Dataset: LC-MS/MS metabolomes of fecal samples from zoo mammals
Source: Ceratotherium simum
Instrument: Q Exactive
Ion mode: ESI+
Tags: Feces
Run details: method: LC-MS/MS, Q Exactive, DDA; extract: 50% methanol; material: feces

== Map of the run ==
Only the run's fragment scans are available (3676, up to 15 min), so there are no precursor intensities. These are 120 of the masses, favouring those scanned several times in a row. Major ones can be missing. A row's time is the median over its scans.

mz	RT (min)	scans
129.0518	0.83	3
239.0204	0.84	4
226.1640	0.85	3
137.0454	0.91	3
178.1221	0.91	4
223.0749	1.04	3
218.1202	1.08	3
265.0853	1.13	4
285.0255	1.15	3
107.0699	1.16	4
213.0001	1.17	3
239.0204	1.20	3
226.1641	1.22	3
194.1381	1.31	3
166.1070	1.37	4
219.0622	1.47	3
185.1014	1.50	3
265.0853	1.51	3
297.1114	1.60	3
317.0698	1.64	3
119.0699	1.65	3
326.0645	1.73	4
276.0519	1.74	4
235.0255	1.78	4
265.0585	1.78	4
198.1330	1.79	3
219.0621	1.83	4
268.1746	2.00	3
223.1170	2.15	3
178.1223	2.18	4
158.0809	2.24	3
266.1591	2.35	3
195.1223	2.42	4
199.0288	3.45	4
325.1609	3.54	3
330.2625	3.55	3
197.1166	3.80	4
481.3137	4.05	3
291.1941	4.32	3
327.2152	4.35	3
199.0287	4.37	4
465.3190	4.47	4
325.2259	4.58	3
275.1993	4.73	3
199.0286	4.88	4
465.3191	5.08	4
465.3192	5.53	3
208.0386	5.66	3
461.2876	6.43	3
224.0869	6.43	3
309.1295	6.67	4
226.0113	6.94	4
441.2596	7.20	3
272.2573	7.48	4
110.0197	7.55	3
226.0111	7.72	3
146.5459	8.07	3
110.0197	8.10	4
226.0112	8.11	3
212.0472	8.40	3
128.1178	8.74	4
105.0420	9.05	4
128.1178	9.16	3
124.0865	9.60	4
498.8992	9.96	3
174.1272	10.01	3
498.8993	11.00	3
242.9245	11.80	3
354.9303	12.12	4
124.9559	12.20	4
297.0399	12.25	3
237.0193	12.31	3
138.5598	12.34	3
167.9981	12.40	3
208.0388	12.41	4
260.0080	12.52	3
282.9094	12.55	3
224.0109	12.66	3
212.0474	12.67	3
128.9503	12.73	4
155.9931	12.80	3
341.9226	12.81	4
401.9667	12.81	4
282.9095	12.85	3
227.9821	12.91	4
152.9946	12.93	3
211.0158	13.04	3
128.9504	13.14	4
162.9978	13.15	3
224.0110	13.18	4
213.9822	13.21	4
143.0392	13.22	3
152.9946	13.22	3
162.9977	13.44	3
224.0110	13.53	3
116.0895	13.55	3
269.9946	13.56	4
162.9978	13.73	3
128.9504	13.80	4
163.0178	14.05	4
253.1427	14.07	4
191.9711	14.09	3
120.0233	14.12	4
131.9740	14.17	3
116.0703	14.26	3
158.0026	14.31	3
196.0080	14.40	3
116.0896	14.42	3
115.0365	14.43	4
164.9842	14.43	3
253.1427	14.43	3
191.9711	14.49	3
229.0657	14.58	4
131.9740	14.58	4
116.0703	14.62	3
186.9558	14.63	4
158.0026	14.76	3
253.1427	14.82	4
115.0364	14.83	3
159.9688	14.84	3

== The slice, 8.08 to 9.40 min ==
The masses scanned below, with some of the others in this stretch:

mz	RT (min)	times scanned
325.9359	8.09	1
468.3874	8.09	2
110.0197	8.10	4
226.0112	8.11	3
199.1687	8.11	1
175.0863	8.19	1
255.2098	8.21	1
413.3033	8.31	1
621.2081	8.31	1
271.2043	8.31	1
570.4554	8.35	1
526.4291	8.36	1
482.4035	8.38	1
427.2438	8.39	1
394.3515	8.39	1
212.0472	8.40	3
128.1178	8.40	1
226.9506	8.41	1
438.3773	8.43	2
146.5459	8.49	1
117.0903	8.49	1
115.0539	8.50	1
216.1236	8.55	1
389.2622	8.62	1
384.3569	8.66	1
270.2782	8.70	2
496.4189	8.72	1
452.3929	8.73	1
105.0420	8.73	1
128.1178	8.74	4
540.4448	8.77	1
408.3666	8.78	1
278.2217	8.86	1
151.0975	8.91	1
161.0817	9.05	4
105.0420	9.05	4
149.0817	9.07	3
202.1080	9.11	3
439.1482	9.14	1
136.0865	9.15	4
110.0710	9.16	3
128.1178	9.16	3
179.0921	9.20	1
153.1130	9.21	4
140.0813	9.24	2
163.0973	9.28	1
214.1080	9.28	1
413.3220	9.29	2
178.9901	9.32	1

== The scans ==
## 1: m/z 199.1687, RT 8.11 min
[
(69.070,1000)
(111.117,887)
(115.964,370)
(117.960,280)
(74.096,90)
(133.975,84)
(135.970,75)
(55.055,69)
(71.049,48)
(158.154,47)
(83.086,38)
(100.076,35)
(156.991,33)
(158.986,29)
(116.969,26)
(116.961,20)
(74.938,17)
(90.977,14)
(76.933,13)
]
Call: Ion formula C12H23O2+; adduct and structure open.
Peak assignments: m/z 55.055 C4H7+ (C8H16O2 lost); m/z 69.070 C5H9+ (C7H14O2 lost); m/z 71.049 C4H7O+ (C8H16O lost); m/z 111.117 C8H15+ (C4H8O2 lost)

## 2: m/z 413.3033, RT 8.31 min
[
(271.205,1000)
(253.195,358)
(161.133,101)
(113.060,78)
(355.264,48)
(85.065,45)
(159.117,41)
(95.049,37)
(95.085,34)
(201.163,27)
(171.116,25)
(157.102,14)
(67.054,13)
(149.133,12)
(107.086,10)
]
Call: Ion formula C27H41O3+; adduct and structure open.
Peak assignments: m/z 85.065 C5H9O+; m/z 113.060 C6H9O2+; m/z 159.117 C12H15+; m/z 161.133 C12H17+; m/z 253.195 C19H25+ (C8H16O3 lost); m/z 271.205 C19H27O+ (C8H14O2 lost); m/z 355.264 C24H35O2+ (C3H6O lost)

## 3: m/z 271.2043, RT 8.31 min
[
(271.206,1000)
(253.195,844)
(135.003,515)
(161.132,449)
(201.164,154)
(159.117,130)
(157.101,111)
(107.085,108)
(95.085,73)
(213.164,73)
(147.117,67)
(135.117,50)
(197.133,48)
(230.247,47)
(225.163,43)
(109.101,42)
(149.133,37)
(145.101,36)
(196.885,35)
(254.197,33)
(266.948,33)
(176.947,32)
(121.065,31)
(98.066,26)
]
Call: Ion formula C19H27O+; adduct and structure open. Class: Steroids and steroid derivatives.
Peak assignments: m/z 95.085 C7H11+ (C12H16O lost); m/z 107.085 C8H11+ (C11H16O lost); m/z 109.101 C8H13+ (C11H14O lost); m/z 135.117 C10H15+ (C9H12O lost); m/z 145.101 C11H13+ (C8H14O lost); m/z 147.117 C11H15+ (C8H12O lost); m/z 149.133 C11H17+ (C8H10O lost); m/z 157.101 C12H13+ (C7H14O lost); m/z 159.117 C12H15+ (C7H12O lost); m/z 161.132 C12H17+ (C7H10O lost); m/z 197.133 C15H17+ (C4H10O lost); m/z 201.164 C15H21+ (C4H6O lost); m/z 213.164 C16H21+ (C3H6O lost); m/z 225.163 C17H21+ (C2H6O lost); m/z 253.195 C19H25+ (H2O lost); m/z 271.206 C19H27O+ (precursor)

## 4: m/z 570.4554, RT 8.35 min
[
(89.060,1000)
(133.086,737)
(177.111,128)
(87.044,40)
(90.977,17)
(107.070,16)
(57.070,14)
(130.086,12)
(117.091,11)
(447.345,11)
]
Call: Ion C29H64NO9+, likely [M+NH4]+ of C29H60O9; structure open. Class: Organooxygen compounds.
Candidates for C29H60O9 [M+NH4]+, with the chance of each: CCCCCCCCCCCC(C)OCCOCCOCCOCCOCCOCCOCCOCCO, p=0.26; CCCCCCCCCCCCCOCCOCCOCCOCCOCCOCCOCCOCCO, p=0.14; CCCCCCCCCCC(CC)OCCOCCOCCOCCOCCOCCOCCOCCO (in silico), p=0.04; CCCCCCC(CCCCCC)OCCOCCOCCOCCOCCOCCOCCOCCO (in silico), p=0.03; something else, p=0.53
Peak assignments: m/z 87.044 C4H7O2+; m/z 89.060 C4H9O2+; m/z 133.086 C6H13O3+; m/z 177.111 C8H17O4+

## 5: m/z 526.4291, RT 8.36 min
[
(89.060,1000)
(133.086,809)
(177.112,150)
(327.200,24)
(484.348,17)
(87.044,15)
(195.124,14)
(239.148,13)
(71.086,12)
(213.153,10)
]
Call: Ion C27H60NO8+, likely [M+NH4]+ of C27H56O8; structure open. Class: Organooxygen compounds.
Candidates for C27H56O8 [M+NH4]+, with the chance of each: CCCCCCCCCCCCCOCCOCCOCCOCCOCCOCCOCCO, p=0.19; CCCCCCCCCCCC(C)OCCOCCOCCOCCOCCOCCOCCO (in silico), p=0.10; something else, p=0.71

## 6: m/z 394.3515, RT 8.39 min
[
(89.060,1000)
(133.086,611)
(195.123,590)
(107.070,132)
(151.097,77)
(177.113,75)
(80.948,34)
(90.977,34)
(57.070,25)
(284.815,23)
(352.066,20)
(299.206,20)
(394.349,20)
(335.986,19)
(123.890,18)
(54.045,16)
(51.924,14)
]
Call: Ion C21H48NO5+, likely [M+NH4]+ of C21H44O5; structure open. Class: Organooxygen compounds.
Candidates for C21H44O5 [M+NH4]+, with the chance of each: 2-[2-[2-(2-tridecoxyethoxy)ethoxy]ethoxy]ethanol, CCCCCCCCCCCCCOCCOCCOCCOCCO, p=0.13; 2-[2-[2-(2-tridecan-7-yloxyethoxy)ethoxy]ethoxy]ethanol, CCCCCCC(CCCCCC)OCCOCCOCCOCCO, p=0.06; CCCCCCCCCCCC(C)OCCOCCOCCOCCO (in silico), p=0.04; something else, p=0.77
Peak assignments: m/z 107.070 C4H11O3+; m/z 151.097 C6H15O4+; m/z 195.123 C8H19O5+ (C13H29N lost); m/z 394.349 C21H48NO5+ (precursor)

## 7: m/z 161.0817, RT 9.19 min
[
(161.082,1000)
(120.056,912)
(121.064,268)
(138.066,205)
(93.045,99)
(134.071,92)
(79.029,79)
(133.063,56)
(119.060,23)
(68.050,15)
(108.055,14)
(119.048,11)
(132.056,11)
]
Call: Ion formula C8H9N4+; adduct and structure open.
Peak assignments: m/z 79.029 C4H3N2+ (C4H6N2 lost); m/z 93.045 C5H5N2+ (C3H4N2 lost); m/z 120.056 C6H6N3+ (C2H3N lost); m/z 121.064 C6H7N3+•; m/z 134.071 C7H8N3+ (HCN lost); m/z 161.082 C8H9N4+ (precursor)

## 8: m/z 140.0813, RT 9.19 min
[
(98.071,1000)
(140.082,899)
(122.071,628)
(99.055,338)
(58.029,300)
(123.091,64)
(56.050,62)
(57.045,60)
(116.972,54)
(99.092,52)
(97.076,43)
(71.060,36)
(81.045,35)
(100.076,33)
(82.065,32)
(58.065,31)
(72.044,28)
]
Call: Ion formula C6H10N3O+; adduct and structure open.
Peak assignments: m/z 56.050 C3H6N+ (C3H4N2O lost); m/z 57.045 C2H5N2+ (C4H5NO lost); m/z 58.029 C2H4NO+ (C4H6N2 lost); m/z 97.076 C5H9N2+ (HNCO lost); m/z 98.071 C4H8N3+ (C2H2O lost); m/z 99.055 C4H7N2O+ (C2H3N lost); m/z 122.071 C6H8N3+ (H2O lost); m/z 140.082 C6H10N3O+ (precursor)

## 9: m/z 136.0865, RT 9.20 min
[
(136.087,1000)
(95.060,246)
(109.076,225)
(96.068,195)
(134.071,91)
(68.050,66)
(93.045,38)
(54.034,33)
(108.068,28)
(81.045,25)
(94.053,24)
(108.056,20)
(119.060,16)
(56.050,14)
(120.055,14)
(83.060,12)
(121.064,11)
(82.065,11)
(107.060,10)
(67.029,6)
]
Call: Ion formula C7H10N3+; adduct and structure open.
Peak assignments: m/z 54.034 C3H4N+ (C4H6N2 lost); m/z 56.050 C3H6N+ (C4H4N2 lost); m/z 68.050 C4H6N+ (C3H4N2 lost); m/z 81.045 C4H5N2+ (C3H5N lost); m/z 82.065 C5H8N+ (C2H2N2 lost); m/z 83.060 C4H7N2+ (C3H3N lost); m/z 93.045 C5H5N2+ (C2H5N lost); m/z 95.060 C5H7N2+ (C2H3N lost); m/z 107.060 C6H7N2+ (CH3N lost); m/z 108.056 C5H6N3+ (C2H4 lost); m/z 108.068 C6H8N2+•; m/z 109.076 C6H9N2+ (HCN lost); m/z 119.060 C7H7N2+ (NH3 lost); m/z 120.055 C6H6N3+ (CH4 lost); m/z 136.087 C7H10N3+ (precursor)

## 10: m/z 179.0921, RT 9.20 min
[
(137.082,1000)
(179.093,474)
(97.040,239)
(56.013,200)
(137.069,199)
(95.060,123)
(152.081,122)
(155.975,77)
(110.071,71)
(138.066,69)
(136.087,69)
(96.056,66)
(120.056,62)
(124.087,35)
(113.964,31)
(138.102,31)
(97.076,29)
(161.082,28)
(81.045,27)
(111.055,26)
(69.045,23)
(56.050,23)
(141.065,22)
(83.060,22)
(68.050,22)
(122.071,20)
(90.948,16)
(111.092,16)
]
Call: Tentative composition C8H11N4O+.
Peak assignments: m/z 56.013 C2H2NO+ (C6H9N3 lost); m/z 95.060 C5H7N2+ (C3H4N2O lost); m/z 96.056 C4H6N3+ (C4H5NO lost); m/z 97.040 C4H5N2O+ (C4H6N2 lost); m/z 110.071 C5H8N3+ (C3H3NO lost); m/z 120.056 C6H6N3+ (C2H5NO lost); m/z 136.087 C7H10N3+ (HNCO lost); m/z 137.082 C6H9N4+ (C2H2O lost); m/z 138.066 C6H8N3O+ (C2H3N lost); m/z 152.081 C7H10N3O+ (HCN lost); m/z 179.093 C8H11N4O+ (precursor)

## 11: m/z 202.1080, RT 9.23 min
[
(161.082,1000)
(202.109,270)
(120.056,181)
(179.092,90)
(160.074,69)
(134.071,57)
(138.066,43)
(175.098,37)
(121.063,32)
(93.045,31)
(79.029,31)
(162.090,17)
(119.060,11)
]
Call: Ion formula C10H12N5+; adduct and structure open.
Peak assignments: m/z 120.056 C6H6N3+ (C4H6N2 lost); m/z 134.071 C7H8N3+ (C3H4N2 lost); m/z 161.082 C8H9N4+ (C2H3N lost); m/z 202.109 C10H12N5+ (precursor)

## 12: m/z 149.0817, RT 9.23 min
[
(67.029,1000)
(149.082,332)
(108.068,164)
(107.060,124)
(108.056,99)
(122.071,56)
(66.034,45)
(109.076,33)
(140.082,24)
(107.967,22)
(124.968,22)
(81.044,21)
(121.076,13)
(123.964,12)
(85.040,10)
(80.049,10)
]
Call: Ion formula C7H9N4+; adduct and structure open.
Peak assignments: m/z 66.034 C4H4N+ (C3H5N3 lost); m/z 67.029 C3H3N2+ (C4H6N2 lost); m/z 107.060 C6H7N2+ (CH2N2 lost); m/z 108.056 C5H6N3+ (C2H3N lost); m/z 108.068 C6H8N2+•; m/z 122.071 C6H8N3+ (HCN lost); m/z 149.082 C7H9N4+ (precursor)

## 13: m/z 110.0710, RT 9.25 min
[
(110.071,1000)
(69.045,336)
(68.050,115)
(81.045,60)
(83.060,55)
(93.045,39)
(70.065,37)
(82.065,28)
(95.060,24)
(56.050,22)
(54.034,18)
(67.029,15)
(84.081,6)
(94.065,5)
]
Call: Ion formula C5H8N3+; adduct and structure open.
Peak assignments: m/z 54.034 C3H4N+ (C2H4N2 lost); m/z 56.050 C3H6N+ (C2H2N2 lost); m/z 67.029 C3H3N2+ (C2H5N lost); m/z 68.050 C4H6N+ (CH2N2 lost); m/z 69.045 C3H5N2+ (C2H3N lost); m/z 70.065 C4H8N+ (CN2 lost); m/z 81.045 C4H5N2+ (CH3N lost); m/z 83.060 C4H7N2+ (HCN lost); m/z 93.045 C5H5N2+ (NH3 lost); m/z 110.071 C5H8N3+ (precursor)

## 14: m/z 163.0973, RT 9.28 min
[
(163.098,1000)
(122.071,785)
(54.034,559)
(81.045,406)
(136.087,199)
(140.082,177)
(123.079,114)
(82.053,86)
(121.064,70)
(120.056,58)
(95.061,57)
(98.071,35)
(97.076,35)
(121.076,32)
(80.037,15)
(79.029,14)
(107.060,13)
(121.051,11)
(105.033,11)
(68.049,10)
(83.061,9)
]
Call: Ion formula C8H11N4+; adduct and structure open.
Peak assignments: m/z 54.034 C3H4N+ (C5H7N3 lost); m/z 81.045 C4H5N2+ (C4H6N2 lost); m/z 95.061 C5H7N2+ (C3H4N2 lost); m/z 97.076 C5H9N2+ (C3H2N2 lost); m/z 98.071 C4H8N3+ (C4H3N lost); m/z 120.056 C6H6N3+ (C2H5N lost); m/z 121.076 C7H9N2+ (CH2N2 lost); m/z 122.071 C6H8N3+ (C2H3N lost); m/z 123.079 C6H9N3+•; m/z 136.087 C7H10N3+ (HCN lost); m/z 163.098 C8H11N4+ (precursor)

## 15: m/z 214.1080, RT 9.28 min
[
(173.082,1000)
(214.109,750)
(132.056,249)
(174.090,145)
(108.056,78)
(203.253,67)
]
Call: Ion formula C11H12N5+; adduct and structure open.
Peak assignments: m/z 108.056 C5H6N3+ (C6H6N2 lost); m/z 132.056 C7H6N3+ (C4H6N2 lost); m/z 173.082 C9H9N4+ (C2H3N lost); m/z 174.090 C9H10N4+•; m/z 214.109 C11H12N5+ (precursor)

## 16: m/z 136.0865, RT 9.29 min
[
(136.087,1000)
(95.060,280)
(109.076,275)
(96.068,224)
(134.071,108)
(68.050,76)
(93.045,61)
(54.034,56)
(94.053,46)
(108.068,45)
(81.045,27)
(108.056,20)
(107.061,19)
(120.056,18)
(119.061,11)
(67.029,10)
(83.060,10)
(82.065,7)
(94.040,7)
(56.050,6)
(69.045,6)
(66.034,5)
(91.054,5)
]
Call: Ion formula C7H10N3+; adduct and structure open.
Peak assignments: m/z 54.034 C3H4N+ (C4H6N2 lost); m/z 68.050 C4H6N+ (C3H4N2 lost); m/z 81.045 C4H5N2+ (C3H5N lost); m/z 93.045 C5H5N2+ (C2H5N lost); m/z 94.053 C5H6N2+•; m/z 95.060 C5H7N2+ (C2H3N lost); m/z 107.061 C6H7N2+ (CH3N lost); m/z 108.056 C5H6N3+ (C2H4 lost); m/z 108.068 C6H8N2+•; m/z 109.076 C6H9N2+ (HCN lost); m/z 120.056 C6H6N3+ (CH4 lost); m/z 136.087 C7H10N3+ (precursor)

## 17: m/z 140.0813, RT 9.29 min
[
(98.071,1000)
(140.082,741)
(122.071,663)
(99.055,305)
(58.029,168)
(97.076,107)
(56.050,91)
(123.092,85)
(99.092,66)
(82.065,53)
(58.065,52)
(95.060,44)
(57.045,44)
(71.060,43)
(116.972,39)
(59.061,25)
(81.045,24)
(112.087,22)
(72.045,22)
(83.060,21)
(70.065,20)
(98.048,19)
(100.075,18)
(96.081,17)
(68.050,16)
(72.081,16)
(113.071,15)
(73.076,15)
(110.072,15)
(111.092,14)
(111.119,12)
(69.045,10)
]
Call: Ion formula C6H10N3O+; adduct and structure open.
Peak assignments: m/z 56.050 C3H6N+ (C3H4N2O lost); m/z 57.045 C2H5N2+ (C4H5NO lost); m/z 58.029 C2H4NO+ (C4H6N2 lost); m/z 58.065 C3H8N+ (C3H2N2O lost); m/z 71.060 C3H7N2+ (C3H3NO lost); m/z 82.065 C5H8N+ (CH2N2O lost); m/z 95.060 C5H7N2+ (CH3NO lost); m/z 97.076 C5H9N2+ (HNCO lost); m/z 98.071 C4H8N3+ (C2H2O lost); m/z 99.055 C4H7N2O+ (C2H3N lost); m/z 122.071 C6H8N3+ (H2O lost); m/z 140.082 C6H10N3O+ (precursor)

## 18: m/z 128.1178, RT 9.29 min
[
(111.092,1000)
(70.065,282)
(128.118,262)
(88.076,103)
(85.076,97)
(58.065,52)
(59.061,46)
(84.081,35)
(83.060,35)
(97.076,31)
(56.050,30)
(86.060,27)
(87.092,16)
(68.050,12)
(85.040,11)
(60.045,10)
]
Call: Ion formula C6H14N3+; adduct and structure open.
Candidates for C6H13N3 [M+H]+, with the chance of each: (2-methyl-1,4,5,6-tetrahydropyrimidin-6-yl)methanamine, CC1=NCCC(CN)N1, p=0.12; 3-(3-aminopropylamino)propanenitrile, N#CCCNCCCN, p=0.06; something else, p=0.82
Peak assignments: m/z 58.065 C3H8N+ (C3H6N2 lost); m/z 59.061 C2H7N2+ (C4H7N lost); m/z 70.065 C4H8N+ (C2H6N2 lost); m/z 85.076 C4H9N2+ (C2H5N lost); m/z 111.092 C6H11N2+ (NH3 lost); m/z 128.118 C6H14N3+ (precursor)

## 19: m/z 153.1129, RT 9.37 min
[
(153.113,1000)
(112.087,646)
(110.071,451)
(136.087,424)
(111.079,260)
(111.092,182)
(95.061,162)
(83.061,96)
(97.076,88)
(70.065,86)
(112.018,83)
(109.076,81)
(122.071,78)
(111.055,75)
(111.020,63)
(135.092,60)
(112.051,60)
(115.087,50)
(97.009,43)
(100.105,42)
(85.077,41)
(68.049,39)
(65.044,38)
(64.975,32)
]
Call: Ion formula C7H13N4+; adduct and structure open.
Peak assignments: m/z 68.049 C4H6N+ (C3H7N3 lost); m/z 70.065 C4H8N+ (C3H5N3 lost); m/z 83.061 C4H7N2+ (C3H6N2 lost); m/z 85.077 C4H9N2+ (C3H4N2 lost); m/z 95.061 C5H7N2+ (C2H6N2 lost); m/z 97.076 C5H9N2+ (C2H4N2 lost); m/z 109.076 C6H9N2+ (CH4N2 lost); m/z 110.071 C5H8N3+ (C2H5N lost); m/z 111.092 C6H11N2+ (CH2N2 lost); m/z 112.087 C5H10N3+ (C2H3N lost); m/z 122.071 C6H8N3+ (CH5N lost); m/z 136.087 C7H10N3+ (NH3 lost); m/z 153.113 C7H13N4+ (precursor)

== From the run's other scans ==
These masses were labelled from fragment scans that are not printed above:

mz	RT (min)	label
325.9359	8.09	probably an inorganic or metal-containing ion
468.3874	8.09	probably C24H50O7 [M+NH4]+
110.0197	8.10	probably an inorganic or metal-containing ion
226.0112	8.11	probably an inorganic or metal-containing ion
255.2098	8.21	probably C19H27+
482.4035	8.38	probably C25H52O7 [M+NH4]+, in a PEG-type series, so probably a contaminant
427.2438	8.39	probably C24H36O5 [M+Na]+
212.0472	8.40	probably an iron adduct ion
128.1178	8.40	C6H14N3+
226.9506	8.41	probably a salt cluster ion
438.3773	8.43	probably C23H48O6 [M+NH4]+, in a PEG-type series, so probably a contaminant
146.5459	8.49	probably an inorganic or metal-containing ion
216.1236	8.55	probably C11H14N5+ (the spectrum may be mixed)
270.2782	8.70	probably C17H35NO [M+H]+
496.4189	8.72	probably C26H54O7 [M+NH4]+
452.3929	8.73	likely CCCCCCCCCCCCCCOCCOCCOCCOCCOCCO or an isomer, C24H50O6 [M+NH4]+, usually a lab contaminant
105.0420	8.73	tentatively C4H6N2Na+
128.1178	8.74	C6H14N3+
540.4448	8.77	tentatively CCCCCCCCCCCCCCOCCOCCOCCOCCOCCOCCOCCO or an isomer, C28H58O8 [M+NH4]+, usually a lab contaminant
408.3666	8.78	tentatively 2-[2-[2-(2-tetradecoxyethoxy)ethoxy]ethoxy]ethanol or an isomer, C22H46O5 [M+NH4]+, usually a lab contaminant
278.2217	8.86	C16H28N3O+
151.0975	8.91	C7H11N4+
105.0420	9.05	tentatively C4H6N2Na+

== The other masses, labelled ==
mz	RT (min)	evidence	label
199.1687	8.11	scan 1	C12H23O2+
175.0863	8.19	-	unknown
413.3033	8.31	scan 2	C27H41O3+
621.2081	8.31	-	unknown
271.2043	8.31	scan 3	C19H27O+
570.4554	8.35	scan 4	probably C29H60O9 [M+NH4]+, in a PEG-type series, so probably a contaminant
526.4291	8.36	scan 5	probably C27H56O8 [M+NH4]+, in a PEG-type series, so probably a contaminant
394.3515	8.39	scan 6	probably C21H44O5 [M+NH4]+, in a PEG-type series, so probably a contaminant
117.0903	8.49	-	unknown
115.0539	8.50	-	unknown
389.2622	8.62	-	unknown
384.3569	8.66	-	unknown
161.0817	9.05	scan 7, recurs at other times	C8H9N4+ (perhaps background, or a peak's tail)
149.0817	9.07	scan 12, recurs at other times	C7H9N4+ (perhaps background, or a peak's tail)
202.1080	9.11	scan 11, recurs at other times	C10H12N5+ (perhaps background, or a peak's tail)
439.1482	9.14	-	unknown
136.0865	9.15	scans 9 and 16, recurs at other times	C7H10N3+ (perhaps background, or a peak's tail)
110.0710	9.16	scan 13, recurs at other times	C5H8N3+ (perhaps background, or a peak's tail)
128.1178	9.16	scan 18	C6H14N3+
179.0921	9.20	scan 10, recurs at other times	tentatively C8H11N4O+ (perhaps background, or a peak's tail)
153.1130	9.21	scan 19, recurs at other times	C7H13N4+ (perhaps background, or a peak's tail)
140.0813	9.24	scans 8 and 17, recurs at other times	C6H10N3O+ (perhaps background, or a peak's tail)
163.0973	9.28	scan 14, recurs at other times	C8H11N4+ (perhaps background, or a peak's tail)
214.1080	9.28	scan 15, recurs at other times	C11H12N5+ (perhaps background, or a peak's tail)
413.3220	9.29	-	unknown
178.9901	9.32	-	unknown